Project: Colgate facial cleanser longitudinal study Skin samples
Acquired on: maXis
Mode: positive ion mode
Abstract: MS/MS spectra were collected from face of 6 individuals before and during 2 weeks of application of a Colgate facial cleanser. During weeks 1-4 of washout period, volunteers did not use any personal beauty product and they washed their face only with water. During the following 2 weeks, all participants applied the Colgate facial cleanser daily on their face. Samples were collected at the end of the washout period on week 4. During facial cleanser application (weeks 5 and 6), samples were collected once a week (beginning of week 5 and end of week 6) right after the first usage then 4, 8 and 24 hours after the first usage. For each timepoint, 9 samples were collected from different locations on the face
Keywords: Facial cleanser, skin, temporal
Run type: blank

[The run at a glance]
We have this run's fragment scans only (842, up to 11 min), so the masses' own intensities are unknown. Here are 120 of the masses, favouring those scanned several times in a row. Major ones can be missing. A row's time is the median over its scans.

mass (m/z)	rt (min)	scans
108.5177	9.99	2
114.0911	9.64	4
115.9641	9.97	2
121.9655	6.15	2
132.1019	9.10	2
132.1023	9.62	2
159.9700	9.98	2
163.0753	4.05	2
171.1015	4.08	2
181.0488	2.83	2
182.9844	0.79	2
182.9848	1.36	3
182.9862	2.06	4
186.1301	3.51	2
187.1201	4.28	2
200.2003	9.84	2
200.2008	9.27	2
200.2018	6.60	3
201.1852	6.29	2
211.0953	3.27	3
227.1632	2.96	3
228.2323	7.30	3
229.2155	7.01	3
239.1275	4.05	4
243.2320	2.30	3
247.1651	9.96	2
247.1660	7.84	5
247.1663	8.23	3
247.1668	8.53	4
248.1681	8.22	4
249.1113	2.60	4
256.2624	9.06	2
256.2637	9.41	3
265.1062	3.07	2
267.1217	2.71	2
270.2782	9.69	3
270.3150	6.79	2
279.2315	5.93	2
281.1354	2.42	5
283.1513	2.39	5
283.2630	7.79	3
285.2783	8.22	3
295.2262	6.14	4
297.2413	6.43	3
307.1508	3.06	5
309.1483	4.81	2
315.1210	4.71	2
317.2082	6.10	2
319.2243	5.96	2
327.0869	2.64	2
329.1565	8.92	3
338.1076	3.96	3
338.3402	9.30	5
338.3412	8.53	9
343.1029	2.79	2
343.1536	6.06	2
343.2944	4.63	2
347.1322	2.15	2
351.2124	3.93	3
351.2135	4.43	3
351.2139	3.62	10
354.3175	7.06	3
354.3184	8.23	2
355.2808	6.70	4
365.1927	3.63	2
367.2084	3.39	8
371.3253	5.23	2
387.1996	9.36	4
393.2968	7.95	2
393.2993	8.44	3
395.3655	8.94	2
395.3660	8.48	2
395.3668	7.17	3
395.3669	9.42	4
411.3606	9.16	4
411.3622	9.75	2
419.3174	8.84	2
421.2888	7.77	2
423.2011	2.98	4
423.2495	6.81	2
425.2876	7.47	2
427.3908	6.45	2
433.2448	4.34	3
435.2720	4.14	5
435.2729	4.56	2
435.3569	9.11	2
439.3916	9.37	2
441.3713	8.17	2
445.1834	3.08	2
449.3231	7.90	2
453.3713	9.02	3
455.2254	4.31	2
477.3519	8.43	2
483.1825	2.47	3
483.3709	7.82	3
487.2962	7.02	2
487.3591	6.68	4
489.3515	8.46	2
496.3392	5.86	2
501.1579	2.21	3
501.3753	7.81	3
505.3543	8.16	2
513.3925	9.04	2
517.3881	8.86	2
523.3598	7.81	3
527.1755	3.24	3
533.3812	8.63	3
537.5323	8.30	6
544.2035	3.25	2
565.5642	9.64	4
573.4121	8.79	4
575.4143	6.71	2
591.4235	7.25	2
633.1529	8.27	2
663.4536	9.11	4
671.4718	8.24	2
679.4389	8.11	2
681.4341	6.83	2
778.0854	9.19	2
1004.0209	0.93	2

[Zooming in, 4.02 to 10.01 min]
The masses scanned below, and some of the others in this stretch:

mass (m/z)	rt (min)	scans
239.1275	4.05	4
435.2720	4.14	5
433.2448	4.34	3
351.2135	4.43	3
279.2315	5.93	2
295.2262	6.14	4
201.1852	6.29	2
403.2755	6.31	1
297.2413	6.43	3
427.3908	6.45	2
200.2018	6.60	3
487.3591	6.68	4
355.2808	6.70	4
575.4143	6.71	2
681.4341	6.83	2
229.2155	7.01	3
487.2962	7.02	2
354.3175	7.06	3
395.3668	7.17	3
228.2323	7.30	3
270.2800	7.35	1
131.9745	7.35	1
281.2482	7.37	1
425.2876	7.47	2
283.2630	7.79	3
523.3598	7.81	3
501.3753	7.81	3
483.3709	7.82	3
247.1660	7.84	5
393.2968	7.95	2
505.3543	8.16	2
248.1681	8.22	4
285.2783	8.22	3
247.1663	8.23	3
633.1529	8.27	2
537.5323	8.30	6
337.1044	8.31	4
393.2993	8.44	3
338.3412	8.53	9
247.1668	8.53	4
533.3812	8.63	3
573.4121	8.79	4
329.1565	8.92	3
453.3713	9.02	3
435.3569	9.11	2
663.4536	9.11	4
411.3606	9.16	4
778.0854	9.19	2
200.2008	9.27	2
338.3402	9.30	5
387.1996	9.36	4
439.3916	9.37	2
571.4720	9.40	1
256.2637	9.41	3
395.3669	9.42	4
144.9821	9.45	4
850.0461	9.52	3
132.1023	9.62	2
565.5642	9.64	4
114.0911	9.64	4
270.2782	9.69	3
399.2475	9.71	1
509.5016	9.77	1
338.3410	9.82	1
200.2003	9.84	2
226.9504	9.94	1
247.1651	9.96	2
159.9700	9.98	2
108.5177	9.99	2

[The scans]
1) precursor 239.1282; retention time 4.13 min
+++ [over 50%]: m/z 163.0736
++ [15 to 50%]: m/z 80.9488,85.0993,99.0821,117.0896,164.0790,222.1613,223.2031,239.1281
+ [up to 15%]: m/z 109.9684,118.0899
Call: The ion is C13H19O4+. A better scan would help confirm this. Some main peaks are unassigned, so the spectrum may be mixed.

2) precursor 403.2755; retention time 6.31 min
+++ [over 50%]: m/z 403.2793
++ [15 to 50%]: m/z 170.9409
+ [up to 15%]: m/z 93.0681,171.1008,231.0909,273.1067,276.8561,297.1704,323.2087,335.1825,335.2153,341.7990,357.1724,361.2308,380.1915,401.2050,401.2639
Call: Neutral losses: C3H6 to 361.2308, C5H8 to 335.2153.

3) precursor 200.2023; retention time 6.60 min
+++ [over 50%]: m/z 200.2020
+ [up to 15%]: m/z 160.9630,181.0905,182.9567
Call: Tentative composition C12H26NO+. A better scan would help confirm this.

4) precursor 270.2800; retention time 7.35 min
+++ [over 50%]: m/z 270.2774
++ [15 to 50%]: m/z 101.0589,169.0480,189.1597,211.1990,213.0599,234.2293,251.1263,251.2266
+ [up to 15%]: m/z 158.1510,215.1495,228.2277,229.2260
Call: Tentative composition C17H36NO+. A better scan would help confirm this. Some main peaks are unassigned, so the spectrum may be mixed.

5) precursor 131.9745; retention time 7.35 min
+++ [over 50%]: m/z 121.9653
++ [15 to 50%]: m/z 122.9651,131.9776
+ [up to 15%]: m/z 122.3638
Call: Reads as inorganic or metal-containing ion. A better scan would help confirm this. Estimated probability 0.68.

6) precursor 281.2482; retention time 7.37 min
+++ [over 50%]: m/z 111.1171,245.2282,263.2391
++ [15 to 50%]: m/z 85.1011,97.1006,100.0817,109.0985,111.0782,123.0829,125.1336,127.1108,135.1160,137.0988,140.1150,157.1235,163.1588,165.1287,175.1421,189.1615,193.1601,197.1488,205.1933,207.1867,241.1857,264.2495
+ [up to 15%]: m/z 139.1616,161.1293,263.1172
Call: The ion is C18H33O2+. A better scan would help confirm this.

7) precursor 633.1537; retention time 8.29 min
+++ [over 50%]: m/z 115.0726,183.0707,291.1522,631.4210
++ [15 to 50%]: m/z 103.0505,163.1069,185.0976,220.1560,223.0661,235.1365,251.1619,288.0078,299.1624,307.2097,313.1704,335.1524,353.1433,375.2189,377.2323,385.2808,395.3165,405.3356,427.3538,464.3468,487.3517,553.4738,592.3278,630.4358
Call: Small ions: 163.1069 C6H15N2O3+.

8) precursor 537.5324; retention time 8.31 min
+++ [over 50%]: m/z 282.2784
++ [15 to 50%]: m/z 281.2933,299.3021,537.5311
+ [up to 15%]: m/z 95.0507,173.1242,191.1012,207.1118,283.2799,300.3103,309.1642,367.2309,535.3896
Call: [M+H]+ of C34H68N2O2; a weak lead is N-[2-(hexadecanoylamino)ethyl]hexadecanamide, CCCCCCCCCCCCCCCC(=O)NCCNC(=O)CCCCCCCCCCCCCCC or something close to it. Estimated probability 0.63. Class: Fatty Acyls. A better scan would help confirm this.

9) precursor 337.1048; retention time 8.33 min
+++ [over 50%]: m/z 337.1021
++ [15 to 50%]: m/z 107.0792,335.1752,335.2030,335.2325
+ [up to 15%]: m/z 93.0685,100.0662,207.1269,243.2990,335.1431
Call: Tentative composition C18H18NaO5+. A better scan would help confirm this.

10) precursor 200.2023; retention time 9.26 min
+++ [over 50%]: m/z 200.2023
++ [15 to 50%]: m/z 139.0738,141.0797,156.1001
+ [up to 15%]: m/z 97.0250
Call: Tentative composition C12H26NO+. A better scan would help confirm this.

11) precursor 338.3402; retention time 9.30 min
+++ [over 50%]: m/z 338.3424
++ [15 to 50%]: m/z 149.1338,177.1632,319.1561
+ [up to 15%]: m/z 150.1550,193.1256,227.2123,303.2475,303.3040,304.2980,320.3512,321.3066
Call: Ion C22H44NO+, likely [M+H]+ of C22H43NO; structure open.

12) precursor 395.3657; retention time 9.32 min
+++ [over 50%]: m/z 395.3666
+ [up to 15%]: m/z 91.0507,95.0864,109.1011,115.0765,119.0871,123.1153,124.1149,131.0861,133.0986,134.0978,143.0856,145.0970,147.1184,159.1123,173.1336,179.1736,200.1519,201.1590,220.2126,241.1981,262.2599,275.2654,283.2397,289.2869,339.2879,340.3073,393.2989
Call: Tentative composition C29H47+.

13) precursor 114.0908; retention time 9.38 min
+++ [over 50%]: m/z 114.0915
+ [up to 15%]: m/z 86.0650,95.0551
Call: The ion is C6H12NO+. A better scan would help confirm this.

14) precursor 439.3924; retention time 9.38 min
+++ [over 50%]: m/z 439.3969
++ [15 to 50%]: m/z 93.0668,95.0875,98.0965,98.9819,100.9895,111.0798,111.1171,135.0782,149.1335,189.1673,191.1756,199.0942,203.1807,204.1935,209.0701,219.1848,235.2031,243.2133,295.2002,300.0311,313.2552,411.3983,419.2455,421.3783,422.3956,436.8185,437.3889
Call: Neutral losses: CO to 411.3983. Small ions: 149.1335 C11H17+, 111.1171 C8H15+, 98.0965 C6H12N+.

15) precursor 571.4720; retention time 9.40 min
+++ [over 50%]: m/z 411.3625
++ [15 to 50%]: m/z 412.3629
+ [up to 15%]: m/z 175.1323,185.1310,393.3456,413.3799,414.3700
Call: Tentative composition C37H63O4+. Estimated probability 0.71. Class: Steroids and steroid derivatives.

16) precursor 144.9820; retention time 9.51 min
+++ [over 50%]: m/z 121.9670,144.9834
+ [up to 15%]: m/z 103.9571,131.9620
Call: Reads as inorganic or metal-containing ion. Estimated probability 0.80.

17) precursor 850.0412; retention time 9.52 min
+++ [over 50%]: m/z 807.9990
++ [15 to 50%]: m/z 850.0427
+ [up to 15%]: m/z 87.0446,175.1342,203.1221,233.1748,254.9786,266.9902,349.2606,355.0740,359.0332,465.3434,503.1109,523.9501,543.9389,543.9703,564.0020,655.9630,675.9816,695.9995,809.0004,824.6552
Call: Neutral losses: C3H6 to 807.9990. Small ions: 87.0446 C4H7O2+.

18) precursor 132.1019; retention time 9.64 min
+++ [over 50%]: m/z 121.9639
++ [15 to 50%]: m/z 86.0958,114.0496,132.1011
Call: Ion C6H14NO2+, likely [M+H]+ of C6H13NO2; structure open. Some main peaks are unassigned, so the spectrum may be mixed.

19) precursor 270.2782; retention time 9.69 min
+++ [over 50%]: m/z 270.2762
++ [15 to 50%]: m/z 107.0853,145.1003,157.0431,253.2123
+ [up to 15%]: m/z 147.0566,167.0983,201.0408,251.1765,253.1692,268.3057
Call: Tentative composition C17H36NO+. A better scan would help confirm this.

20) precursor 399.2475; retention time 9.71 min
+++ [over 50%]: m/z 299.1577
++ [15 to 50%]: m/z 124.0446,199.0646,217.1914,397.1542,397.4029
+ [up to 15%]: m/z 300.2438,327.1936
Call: The ion is C18H40O7P+. A better scan would help confirm this.

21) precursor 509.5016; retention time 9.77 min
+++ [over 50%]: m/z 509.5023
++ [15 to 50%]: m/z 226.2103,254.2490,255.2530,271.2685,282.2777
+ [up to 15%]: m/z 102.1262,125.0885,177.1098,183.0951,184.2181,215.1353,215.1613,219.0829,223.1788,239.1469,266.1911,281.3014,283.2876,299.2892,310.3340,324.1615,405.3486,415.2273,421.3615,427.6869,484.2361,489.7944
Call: Tentative composition C32H65N2O2+. A better scan would help confirm this.

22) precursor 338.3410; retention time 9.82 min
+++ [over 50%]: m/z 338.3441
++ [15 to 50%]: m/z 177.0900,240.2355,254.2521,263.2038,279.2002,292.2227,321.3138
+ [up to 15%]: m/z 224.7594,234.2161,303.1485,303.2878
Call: Tentative composition C22H44NO+.

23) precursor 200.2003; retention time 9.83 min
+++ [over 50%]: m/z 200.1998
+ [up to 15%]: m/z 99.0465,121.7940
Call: The ion is C12H26NO+. A better scan would help confirm this.

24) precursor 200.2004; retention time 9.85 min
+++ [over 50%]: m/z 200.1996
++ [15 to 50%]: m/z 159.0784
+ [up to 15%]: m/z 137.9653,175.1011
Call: The ion is C12H26NO+.

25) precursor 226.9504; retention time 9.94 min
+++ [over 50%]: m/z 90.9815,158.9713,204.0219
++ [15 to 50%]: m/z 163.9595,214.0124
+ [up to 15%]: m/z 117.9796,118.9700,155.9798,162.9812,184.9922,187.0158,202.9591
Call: Reads as salt cluster ion. A better scan would help confirm this. Estimated probability 0.94.

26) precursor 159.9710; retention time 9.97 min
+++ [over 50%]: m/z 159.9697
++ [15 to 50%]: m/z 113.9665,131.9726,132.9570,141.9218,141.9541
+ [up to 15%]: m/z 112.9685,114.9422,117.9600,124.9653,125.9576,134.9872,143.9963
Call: Tentative composition C4H2NO4S+. A better scan would help confirm this.

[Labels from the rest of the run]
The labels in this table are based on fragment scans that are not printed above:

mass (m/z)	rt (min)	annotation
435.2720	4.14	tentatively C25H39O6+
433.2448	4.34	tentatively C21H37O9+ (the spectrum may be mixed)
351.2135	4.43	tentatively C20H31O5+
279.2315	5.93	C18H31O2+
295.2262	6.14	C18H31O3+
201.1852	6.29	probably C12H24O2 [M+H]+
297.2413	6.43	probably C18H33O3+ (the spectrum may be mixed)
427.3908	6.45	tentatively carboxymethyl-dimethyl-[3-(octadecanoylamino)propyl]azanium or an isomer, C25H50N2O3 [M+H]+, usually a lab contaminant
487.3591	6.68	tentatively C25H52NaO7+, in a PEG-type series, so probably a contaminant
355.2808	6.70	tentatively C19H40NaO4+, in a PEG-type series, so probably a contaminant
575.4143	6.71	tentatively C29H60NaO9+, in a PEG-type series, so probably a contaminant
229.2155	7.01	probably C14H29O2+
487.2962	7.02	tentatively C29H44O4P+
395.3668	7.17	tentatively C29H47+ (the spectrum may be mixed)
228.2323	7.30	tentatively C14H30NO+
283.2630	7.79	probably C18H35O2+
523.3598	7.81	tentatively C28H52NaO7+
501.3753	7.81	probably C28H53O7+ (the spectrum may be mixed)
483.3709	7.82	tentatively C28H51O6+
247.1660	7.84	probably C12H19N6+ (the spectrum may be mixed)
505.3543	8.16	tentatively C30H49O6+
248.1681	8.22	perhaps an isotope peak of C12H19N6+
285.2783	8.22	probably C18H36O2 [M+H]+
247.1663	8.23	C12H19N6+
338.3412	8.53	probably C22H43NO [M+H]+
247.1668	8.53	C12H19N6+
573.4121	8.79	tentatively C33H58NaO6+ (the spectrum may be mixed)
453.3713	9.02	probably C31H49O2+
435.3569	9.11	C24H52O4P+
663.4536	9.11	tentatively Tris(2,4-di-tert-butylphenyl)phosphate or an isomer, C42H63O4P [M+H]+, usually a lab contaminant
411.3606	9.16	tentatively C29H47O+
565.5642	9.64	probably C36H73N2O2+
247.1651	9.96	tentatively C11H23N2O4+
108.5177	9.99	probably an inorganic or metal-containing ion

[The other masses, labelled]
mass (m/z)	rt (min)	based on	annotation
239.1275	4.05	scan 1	probably C13H19O4+ (the spectrum may be mixed)
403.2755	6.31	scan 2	unknown
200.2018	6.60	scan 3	tentatively C12H26NO+
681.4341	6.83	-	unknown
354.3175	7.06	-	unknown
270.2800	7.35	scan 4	tentatively C17H36NO+ (the spectrum may be mixed)
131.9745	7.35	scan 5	probably an inorganic or metal-containing ion
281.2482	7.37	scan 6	probably C18H33O2+
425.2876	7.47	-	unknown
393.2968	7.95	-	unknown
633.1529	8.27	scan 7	unknown
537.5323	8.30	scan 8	tentatively N-[2-(hexadecanoylamino)ethyl]hexadecanamide or an isomer, C34H68N2O2 [M+H]+, usually a lab contaminant
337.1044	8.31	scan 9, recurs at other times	tentatively C18H18NaO5+ (perhaps background, or a peak's tail)
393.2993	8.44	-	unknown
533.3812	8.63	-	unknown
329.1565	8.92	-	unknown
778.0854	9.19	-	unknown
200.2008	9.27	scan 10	tentatively C12H26NO+
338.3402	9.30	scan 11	probably C22H43NO [M+H]+
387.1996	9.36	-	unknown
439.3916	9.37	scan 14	unknown
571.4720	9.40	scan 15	tentatively C37H63O4+
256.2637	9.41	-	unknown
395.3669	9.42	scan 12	tentatively C29H47+
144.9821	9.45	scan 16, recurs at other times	probably an inorganic or metal-containing ion (perhaps background, or a peak's tail)
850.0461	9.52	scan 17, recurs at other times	unknown (perhaps background, or a peak's tail)
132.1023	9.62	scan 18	probably C6H13NO2 [M+H]+ (the spectrum may be mixed)
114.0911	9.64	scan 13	probably C6H12NO+
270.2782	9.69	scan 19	tentatively C17H36NO+
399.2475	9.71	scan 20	probably C18H40O7P+
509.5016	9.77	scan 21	tentatively C32H65N2O2+
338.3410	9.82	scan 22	tentatively C22H44NO+
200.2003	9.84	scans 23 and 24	probably C12H26NO+
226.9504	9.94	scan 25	probably a salt cluster ion
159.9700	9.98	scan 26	tentatively C4H2NO4S+